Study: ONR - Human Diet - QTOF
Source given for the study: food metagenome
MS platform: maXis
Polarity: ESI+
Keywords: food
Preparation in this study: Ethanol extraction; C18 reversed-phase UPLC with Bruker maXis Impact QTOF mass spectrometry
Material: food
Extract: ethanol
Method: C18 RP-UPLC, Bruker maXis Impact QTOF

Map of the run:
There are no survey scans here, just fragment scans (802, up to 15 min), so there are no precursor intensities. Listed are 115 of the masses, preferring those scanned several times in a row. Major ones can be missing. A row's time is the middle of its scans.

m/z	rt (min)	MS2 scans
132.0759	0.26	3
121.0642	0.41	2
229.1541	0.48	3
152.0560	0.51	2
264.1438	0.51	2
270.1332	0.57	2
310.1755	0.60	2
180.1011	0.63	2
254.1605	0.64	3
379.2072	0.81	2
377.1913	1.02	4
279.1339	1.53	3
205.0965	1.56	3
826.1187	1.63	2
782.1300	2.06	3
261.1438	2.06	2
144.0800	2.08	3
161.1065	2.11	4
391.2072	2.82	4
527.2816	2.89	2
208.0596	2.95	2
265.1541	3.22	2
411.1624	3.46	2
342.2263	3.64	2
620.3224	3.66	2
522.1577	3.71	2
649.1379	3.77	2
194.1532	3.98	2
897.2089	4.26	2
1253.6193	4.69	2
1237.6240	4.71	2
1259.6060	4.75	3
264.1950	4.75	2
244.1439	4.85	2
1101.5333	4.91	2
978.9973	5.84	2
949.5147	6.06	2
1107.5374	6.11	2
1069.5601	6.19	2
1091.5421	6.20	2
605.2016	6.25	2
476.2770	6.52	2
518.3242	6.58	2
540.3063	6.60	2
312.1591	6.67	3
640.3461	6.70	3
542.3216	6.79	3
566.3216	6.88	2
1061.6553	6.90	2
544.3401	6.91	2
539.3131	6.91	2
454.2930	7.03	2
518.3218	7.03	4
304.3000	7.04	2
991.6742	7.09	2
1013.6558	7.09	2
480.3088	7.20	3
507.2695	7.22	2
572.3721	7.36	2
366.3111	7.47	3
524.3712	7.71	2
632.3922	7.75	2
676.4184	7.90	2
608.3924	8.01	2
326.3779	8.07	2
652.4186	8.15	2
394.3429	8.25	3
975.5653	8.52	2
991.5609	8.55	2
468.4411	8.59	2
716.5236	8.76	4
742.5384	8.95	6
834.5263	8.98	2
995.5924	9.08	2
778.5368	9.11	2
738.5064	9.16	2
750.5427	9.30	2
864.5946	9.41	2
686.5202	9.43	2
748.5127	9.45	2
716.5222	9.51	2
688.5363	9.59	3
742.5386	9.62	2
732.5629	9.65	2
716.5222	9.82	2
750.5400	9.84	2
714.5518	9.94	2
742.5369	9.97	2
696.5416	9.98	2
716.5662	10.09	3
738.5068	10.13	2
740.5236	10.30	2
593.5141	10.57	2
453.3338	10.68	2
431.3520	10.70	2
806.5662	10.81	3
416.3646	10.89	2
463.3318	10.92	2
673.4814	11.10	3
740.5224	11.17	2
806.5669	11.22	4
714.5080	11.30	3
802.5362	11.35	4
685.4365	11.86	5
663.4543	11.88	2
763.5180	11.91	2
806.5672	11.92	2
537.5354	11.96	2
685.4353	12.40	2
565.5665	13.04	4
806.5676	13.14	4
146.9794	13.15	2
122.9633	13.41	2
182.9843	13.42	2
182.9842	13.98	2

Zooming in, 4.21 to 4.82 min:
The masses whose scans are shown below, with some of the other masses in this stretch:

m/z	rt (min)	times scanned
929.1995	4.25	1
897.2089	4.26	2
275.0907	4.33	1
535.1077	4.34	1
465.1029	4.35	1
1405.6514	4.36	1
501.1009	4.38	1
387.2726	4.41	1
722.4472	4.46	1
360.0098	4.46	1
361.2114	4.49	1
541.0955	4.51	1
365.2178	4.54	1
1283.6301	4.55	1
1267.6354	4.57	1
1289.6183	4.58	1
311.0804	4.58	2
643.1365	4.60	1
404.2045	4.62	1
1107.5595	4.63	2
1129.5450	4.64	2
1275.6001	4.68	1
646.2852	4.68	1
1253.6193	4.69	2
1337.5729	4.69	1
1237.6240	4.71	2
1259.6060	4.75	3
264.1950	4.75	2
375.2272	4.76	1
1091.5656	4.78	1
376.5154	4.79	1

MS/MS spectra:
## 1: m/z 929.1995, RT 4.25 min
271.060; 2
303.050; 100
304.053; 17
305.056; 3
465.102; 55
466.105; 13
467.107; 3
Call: Peaks explained: 465.102 C21H21O12+, 303.050 C15H11O7+. The ion is C42H41O24+.

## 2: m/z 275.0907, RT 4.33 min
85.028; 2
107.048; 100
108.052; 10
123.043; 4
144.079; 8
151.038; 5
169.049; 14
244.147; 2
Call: Peaks explained: 169.049 C8H9O4+, 151.038 C8H7O3+, 107.048 C7H7O+. [M+H]+ of C15H14O5: phloretin, O=C(CCc1ccc(O)cc1)c1c(O)cc(O)cc1O. Likely class: Linear 1,3-diarylpropanoids.
Candidates for C15H14O5 [M+H]+, with the chance of each: phloretin, O=C(CCc1ccc(O)cc1)c1c(O)cc(O)cc1O 0.92; not listed 0.08

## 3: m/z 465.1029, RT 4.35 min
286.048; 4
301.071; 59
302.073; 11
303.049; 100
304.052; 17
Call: Peaks explained: 303.049 C15H11O7+, 301.071 C16H13O6+. The ion is C21H21O12+. Likely class: Flavonoids.

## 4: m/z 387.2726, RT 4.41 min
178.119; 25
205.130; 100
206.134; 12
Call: Fragment formulas: 205.130 C10H18N2NaO+, 178.119 C9H17NNaO+. The ion is C20H36N4NaO2+.

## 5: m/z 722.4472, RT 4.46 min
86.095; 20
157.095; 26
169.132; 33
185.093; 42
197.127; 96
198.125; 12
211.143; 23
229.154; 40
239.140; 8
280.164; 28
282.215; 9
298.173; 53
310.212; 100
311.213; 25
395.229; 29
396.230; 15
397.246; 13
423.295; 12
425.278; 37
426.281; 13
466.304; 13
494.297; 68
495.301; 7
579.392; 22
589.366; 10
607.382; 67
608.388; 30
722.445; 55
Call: Ion C35H60N7O9+, likely [M+H]+ of C35H59N7O9; structure open. Likely class: Polypeptides.

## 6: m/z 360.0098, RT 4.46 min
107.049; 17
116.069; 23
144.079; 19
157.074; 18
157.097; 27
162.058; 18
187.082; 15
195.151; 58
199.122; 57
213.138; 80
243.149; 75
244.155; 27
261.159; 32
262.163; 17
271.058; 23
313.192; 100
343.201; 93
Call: Low-mass fragments fit 116.069 C5H10NO2+, 107.049 C7H7O+. No confident formula. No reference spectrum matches.

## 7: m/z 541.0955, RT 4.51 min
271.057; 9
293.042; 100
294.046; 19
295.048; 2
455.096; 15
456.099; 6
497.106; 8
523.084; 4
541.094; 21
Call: Losses from the precursor: C3H2O3 to 455.096. Likely Malonylgenistin, O=C(O)CC(=O)OCC1OC(Oc2cc(O)c3c(=O)c(-c4ccc(O)cc4)coc3c2)C(O)C(O)C1O or a close isomer (C24H22O13, [M+Na]+).
Candidates for C24H22O13 [M+Na]+, with the chance of each: Malonylgenistin, O=C(O)CC(=O)OCC1OC(Oc2cc(O)c3c(=O)c(-c4ccc(O)cc4)coc3c2)C(O)C(O)C1O 0.23; O=C(O)CC(=O)OCC1OC(Oc2cc(O)c3c(=O)cc(-c4ccc(O)cc4)oc3c2)C(O)C(O)C1O 0.16; not listed 0.61

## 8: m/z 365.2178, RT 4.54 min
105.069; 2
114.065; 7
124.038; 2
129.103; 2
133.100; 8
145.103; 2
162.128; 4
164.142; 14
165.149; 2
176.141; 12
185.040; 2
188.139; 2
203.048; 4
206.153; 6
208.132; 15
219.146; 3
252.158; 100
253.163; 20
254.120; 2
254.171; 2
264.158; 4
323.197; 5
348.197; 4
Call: Low-mass fragments fit 164.142 C11H18N+, 133.100 C10H13+, 114.065 C4H8N3O+. Ranked ion formulas (unconfirmed): C18H29N4O4+ 0.14. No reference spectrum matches.

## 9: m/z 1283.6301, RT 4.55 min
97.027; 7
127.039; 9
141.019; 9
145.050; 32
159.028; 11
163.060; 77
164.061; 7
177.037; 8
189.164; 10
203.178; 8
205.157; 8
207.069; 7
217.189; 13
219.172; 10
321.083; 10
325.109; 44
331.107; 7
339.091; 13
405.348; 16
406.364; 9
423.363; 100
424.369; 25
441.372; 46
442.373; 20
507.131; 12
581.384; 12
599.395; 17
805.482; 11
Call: Assigned ions: 423.363 C30H47O+, 163.060 C6H11O5+. Ion C60H99O29+, likely [M+H]+ of C60H98O29; structure open. Likely class: Prenol lipids.

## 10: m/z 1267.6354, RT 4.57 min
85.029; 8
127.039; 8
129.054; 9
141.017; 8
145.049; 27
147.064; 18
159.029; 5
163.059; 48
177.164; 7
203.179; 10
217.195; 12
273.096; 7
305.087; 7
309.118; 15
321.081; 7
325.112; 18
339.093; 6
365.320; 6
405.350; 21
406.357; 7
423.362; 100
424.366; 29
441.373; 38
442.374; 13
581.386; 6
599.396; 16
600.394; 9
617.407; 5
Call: Assigned product ions: 441.373 C30H49O2+, 423.362 C30H47O+, 163.059 C6H11O5+. [M+H]+ of C60H98O28; a weak lead is CC1OC(OC2C(OC3C(OC4CCC5(C)C(CCC6(C)C5CC=C5C7CC(C)(C)CC(OC8OC(CO)C(O)C(O)C8OC8OC(CO)C(O)C(O)C8O)C7(C)CCC56C)C4(C)CO)OC(C(=O)O)C(O)C3O)OC(CO)C(O)C2O)C(O)C(O)C1O or something close to it. Likely class: Prenol lipids.

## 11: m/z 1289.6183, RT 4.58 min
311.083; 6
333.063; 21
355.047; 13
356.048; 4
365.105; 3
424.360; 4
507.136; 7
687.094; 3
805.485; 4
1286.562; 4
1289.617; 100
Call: Appears at about the same time as scan 10, and together they fit one molecule, C60H98O28, as [M+H]+ there and [M+Na]+ here. The ion is then C60H98NaO28+.

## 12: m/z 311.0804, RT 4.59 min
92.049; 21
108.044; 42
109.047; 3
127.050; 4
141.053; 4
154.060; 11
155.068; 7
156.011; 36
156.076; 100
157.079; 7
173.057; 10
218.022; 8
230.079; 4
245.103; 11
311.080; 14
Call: Fragment formulas: 156.076 C6H10N3O2+, 156.011 C6H6NO2S+, 108.044 C6H6NO+, 92.049 C6H6N+. The ion is C12H15N4O4S+.

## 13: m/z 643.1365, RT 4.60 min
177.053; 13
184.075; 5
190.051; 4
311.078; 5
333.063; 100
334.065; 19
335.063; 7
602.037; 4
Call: Best ion formula, uncertain: C24H28N8NaO8S2+.

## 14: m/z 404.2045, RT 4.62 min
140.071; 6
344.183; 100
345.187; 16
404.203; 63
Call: Losses from the precursor: C2H4O2 to 344.183. Best ion formula, uncertain: C20H31NNaO6+.

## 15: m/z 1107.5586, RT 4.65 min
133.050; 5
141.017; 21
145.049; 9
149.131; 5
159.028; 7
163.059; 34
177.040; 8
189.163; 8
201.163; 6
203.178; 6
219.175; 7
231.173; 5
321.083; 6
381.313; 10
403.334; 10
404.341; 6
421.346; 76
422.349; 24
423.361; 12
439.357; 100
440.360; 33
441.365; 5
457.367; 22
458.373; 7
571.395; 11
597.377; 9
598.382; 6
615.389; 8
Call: Peaks explained: 439.357 C30H47O2+, 421.346 C30H45O+. [M+H]+ of C53H86O24; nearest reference CC1(C)CC2C3=CCC4C5(C)CCC(OC6OC(C(=O)O)C(O)C(O)C6OC6OC(CO)C(O)C(O)C6O)C(C)(CO)C5CCC4(C)C3(C)CCC2(C)C(OC2OCC(O)C(OC3OC(CO)C(O)C(O)C3O)C2O)C1O, or a close isomer.

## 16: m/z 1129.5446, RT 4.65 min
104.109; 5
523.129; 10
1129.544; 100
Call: Appears at about the same time as scan 15, and the two masses fit one molecule, C53H86O24, as [M+H]+ there and [M+Na]+ here. That would make the ion C53H86NaO24+.

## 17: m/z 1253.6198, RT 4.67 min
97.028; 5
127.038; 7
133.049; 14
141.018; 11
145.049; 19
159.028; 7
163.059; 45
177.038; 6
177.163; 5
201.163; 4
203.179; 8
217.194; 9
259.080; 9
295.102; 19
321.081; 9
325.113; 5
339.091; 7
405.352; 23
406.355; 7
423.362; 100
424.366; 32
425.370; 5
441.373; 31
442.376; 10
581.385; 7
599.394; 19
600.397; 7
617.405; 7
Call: Fragment formulas: 441.373 C30H49O2+, 423.362 C30H47O+, 405.352 C30H45+, 163.059 C6H11O5+. [M+H]+ of C59H96O28; a weak lead is CC1(C)CC(OC2OCC(O)C(O)C2OC2OC(CO)C(O)C(O)C2O)C2(C)CCC3(C)C(=CCC4C5(C)CCC(OC6OC(C(=O)O)C(O)C(O)C6OC6OC(CO)C(O)C(O)C6OC6OC(CO)C(O)C(O)C6O)C(C)(CO)C5CCC43C)C2C1 or something close to it.

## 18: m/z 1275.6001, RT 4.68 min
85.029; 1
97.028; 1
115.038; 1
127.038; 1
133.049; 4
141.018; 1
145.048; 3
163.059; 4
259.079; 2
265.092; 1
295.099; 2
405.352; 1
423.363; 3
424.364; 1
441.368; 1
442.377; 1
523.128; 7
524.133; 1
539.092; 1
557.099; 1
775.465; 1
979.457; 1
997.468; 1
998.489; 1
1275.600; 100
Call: Appears at about the same time as scan 17, and together they fit one molecule, C59H96O28, as [M+H]+ there and [M+Na]+ here. So this ion is probably C59H96NaO28+.

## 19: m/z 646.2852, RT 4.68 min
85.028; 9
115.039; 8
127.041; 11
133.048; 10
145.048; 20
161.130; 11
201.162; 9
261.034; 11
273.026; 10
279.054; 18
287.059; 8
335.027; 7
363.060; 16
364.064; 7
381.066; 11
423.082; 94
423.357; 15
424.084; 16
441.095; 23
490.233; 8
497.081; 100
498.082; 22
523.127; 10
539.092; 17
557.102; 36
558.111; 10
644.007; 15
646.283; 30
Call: Low-mass fragments fit 115.039 C5H7O3+, 85.028 C4H5O2+. No confident formula. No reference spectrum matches.

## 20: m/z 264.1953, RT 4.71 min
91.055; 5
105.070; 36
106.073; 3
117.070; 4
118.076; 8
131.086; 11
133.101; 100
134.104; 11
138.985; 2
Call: Assigned product ions: 133.101 C10H13+, 105.070 C8H9+. The ion is C16H26NO2+.

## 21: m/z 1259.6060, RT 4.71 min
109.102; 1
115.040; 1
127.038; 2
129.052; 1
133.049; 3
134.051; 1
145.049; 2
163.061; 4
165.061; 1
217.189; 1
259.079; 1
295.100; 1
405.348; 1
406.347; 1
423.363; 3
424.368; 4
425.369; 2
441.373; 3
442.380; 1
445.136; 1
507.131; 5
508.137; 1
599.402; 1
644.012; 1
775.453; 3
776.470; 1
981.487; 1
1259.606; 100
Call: Ion C59H96NaO27+, likely [M+Na]+ of C59H96O27; structure open. A better scan would help confirm this.
Candidates for C59H96O27 [M+Na]+, with the chance of each: Leonloside D, CC1OC(OC2C(CO)OC(OCC3OC(OC(=O)C45CCC(C)(C)CC4C4=CCC6C7(C)CCC(OC8OCC(OC9OC(CO)C(O)C(O)C9O)C(O)C8O)C(C)(CO)C7CCC6(C)C4(C)CC5)C(O)C(O)C3O)C(O)C2O)C(O)C(O)C1O 0.18; Macranthoidin A, CC1OC(OC2C(OC3CCC4(C)C(CCC5(C)C4CC=C4C6CC(C)(C)CCC6(C(=O)OC6OC(COC7OC(CO)C(O)C(O)C7O)C(O)C(O)C6O)CCC45C)C3(C)CO)OCC(O)C2O)C(O)C(OC2OC(CO)C(O)C(O)C2O)C1O 0.10; CC1OC(OC2C(OC3C(OC4CCC5(C)C(CCC6(C)C5CC=C5C7CC(C)(C)CC(OC8OCC(O)C(O)C8OC8OC(CO)C(O)C(O)C8O)C7(C)CCC56C)C4(C)CO)OC(C(=O)O)C(O)C3O)OC(CO)C(O)C2O)C(O)C(O)C1O 0.06; CC1OC(OC2C(OC3C(OC4CC(C)(CO)C5CCC6(C)C(CC=C7C8CC(C)(C)CC(OC9OCC(O)C(O)C9OC9OC(CO)C(O)C(O)C9O)C8(C)CCC76C)C5(C)C4)OC(C(=O)O)C(O)C3O)OC(CO)C(O)C2O)C(O)C(O)C1O 0.05; Cauloside G, CC1OC(OC2C(CO)OC(OCC3OC(OC(=O)C45CCC(C)(C)CC4C4=CCC6C7(C)CCC(OC8OCC(O)C(O)C8OC8OC(CO)C(O)C(O)C8O)C(C)(CO)C7CCC6(C)C4(C)CC5)C(O)C(O)C3O)C(O)C2O)C(O)C(O)C1O 0.03; not listed 0.58

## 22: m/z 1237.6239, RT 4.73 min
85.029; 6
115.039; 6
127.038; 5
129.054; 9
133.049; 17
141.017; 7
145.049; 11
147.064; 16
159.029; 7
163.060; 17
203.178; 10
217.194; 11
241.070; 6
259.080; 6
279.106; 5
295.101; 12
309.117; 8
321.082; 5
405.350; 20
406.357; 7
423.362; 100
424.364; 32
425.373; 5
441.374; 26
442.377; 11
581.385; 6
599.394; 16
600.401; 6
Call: Appears at about the same time as scan 21, and the two masses fit one molecule, C59H96O27, as [M+Na]+ there and [M+H]+ here. That would make the ion C59H97O27+.
Candidates for C59H96O27 [M+H]+, with the chance of each: CC1OC(OC2C(OC3C(C(=O)O)OC(OC4CCC5(C)C(CCC6(C)C5CCC57OCC8(CCC(C)(C)CC85)C(O)CC67C)C4(C)C)C(OC4OC(CO)C(OC5OC(CO)C(O)C5O)C(O)C4O)C3O)OC(CO)C(O)C2O)C(O)C(O)C1O 0.07; CC1OC(OC2C(OC3C(O)C(C(=O)O)OC(OC4CCC5(C)C(CCC6(C)C5CCC57OCC8(CCC(C)(C)CC85)C(O)CC67C)C4(C)C)C3OC3OC(CO)C(OC4OCC(O)C(O)C4O)C(O)C3O)OC(CO)C(O)C2O)C(O)C(O)C1O 0.06; CC1OC(OC2C(OC3C(OC4CCC5(C)C(CCC6(C)C5CC=C5C7CC(C)(C)CC(OC8OCC(O)C(O)C8OC8OC(CO)C(O)C(O)C8O)C7(C)CCC56C)C4(C)CO)OC(C(=O)O)C(O)C3O)OC(CO)C(O)C2O)C(O)C(O)C1O 0.04; not listed 0.83

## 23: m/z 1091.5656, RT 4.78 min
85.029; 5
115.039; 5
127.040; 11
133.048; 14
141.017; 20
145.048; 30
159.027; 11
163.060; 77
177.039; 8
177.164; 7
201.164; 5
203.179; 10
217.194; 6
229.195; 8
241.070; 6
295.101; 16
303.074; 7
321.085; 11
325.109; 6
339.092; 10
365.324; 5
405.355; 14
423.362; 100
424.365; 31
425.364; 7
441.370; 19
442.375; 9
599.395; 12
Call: Peaks explained: 423.362 C30H47O+, 163.060 C6H11O5+. Ion C53H87O23+, likely [M+H]+ of C53H86O23; structure open.
Candidates for C53H86O23 [M+H]+, with the chance of each: CC1(C)CC(OC2OCC(O)C(O)C2O)C2(C)CCC3(C)C(=CCC4C5(C)CCC(OC6OC(C(=O)O)C(O)C(O)C6OC6OC(CO)C(O)C(O)C6OC6OC(CO)C(O)C(O)C6O)C(C)(CO)C5CCC43C)C2C1 (in silico) 0.09; CC1(C)CC2C3=CCC4C5(C)CCC(OC6OC(C(=O)O)C(O)C(O)C6OC6OC(CO)C(O)C(O)C6OC6OC(CO)C(O)C(O)C6O)C(C)(CO)C5CCC4(C)C3(C)CCC2(C)CC1OC1OCC(O)C(O)C1O 0.08; not listed 0.83

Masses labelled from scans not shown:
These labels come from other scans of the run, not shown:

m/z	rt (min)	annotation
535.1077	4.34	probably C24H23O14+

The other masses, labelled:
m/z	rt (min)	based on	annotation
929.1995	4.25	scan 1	C42H41O24+
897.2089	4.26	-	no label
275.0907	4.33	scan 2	phloretin, C15H14O5 [M+H]+
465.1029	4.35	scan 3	C21H21O12+
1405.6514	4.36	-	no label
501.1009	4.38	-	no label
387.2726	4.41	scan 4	C20H36N4NaO2+
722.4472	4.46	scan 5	probably C35H59N7O9 [M+H]+
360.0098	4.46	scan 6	no label
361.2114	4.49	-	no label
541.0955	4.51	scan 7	likely Malonylgenistin or an isomer, C24H22O13 [M+Na]+
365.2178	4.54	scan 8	no label
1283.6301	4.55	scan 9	probably C60H98O29 [M+H]+
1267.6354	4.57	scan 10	tentatively CC1OC(OC2C(OC3C(OC4CCC5(C)C(CCC6(C)C5CC=C5C7CC(C)(C)CC(OC8OC(CO)C(O)C(O)C8OC8OC(CO)C(O)C(O)C8O)C7(C)CCC56C)C4(C)CO)OC(C(=O)O)C(O)C3O)OC(CO)C(O)C2O)C(O)C(O)C1O or an isomer, C60H98O28 [M+H]+
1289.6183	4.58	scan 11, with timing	probably [M+Na]+ of the molecule that gives 1267.6354 (C60H98O28)
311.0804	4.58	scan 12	C12H15N4O4S+
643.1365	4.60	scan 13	tentatively C24H28N8NaO8S2+
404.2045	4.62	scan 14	tentatively C20H31NNaO6+
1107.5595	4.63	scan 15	tentatively CC1(C)CC2C3=CCC4C5(C)CCC(OC6OC(C(=O)O)C(O)C(O)C6OC6OC(CO)C(O)C(O)C6O)C(C)(CO)C5CCC4(C)C3(C)CCC2(C)C(OC2OCC(O)C(OC3OC(CO)C(O)C(O)C3O)C2O)C1O or an isomer, C53H86O24 [M+H]+
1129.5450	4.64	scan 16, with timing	probably [M+Na]+ of the molecule that gives 1107.5595 (C53H86O24)
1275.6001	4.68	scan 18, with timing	probably [M+Na]+ of the molecule that gives 1253.6193 (C59H96O28)
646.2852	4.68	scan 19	no label
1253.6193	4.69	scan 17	tentatively CC1(C)CC(OC2OCC(O)C(O)C2OC2OC(CO)C(O)C(O)C2O)C2(C)CCC3(C)C(=CCC4C5(C)CCC(OC6OC(C(=O)O)C(O)C(O)C6OC6OC(CO)C(O)C(O)C6OC6OC(CO)C(O)C(O)C6O)C(C)(CO)C5CCC43C)C2C1 or an isomer, C59H96O28 [M+H]+
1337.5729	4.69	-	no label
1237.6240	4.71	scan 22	probably C59H96O27 [M+H]+
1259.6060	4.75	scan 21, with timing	probably [M+Na]+ of the molecule that gives 1237.6240 (C59H96O27)
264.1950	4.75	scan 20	C16H26NO2+
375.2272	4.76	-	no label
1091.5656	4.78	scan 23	probably C53H86O23 [M+H]+
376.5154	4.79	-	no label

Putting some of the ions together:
- At 4.57 min, 2 masses probably come from one molecule, tentatively CC1OC(OC2C(OC3C(OC4CCC5(C)C(CCC6(C)C5CC=C5C7CC(C)(C)CC(OC8OC(CO)C(O)C(O)C8OC8OC(CO)C(O)C(O)C8O)C7(C)CCC56C)C4(C)CO)OC(C(=O)O)C(O)C3O)OC(CO)C(O)C2O)C(O)C(O)C1O or an isomer (C60H98O28): 1267.6354 [M+H]+ and 1289.6183 [M+Na]+.
- At 4.63 min, 2 masses probably come from one molecule, tentatively CC1(C)CC2C3=CCC4C5(C)CCC(OC6OC(C(=O)O)C(O)C(O)C6OC6OC(CO)C(O)C(O)C6O)C(C)(CO)C5CCC4(C)C3(C)CCC2(C)C(OC2OCC(O)C(OC3OC(CO)C(O)C(O)C3O)C2O)C1O or an isomer (C53H86O24): 1107.5595 [M+H]+ and 1129.5450 [M+Na]+.
- At 4.69 min, 2 masses probably come from one molecule, tentatively CC1(C)CC(OC2OCC(O)C(O)C2OC2OC(CO)C(O)C(O)C2O)C2(C)CCC3(C)C(=CCC4C5(C)CCC(OC6OC(C(=O)O)C(O)C(O)C6OC6OC(CO)C(O)C(O)C6OC6OC(CO)C(O)C(O)C6O)C(C)(CO)C5CCC43C)C2C1 or an isomer (C59H96O28): 1253.6193 [M+H]+ and 1275.6001 [M+Na]+.
- At 4.71 min, 2 masses probably come from one molecule, C59H96O27: 1237.6240 [M+H]+ and 1259.6060 [M+Na]+.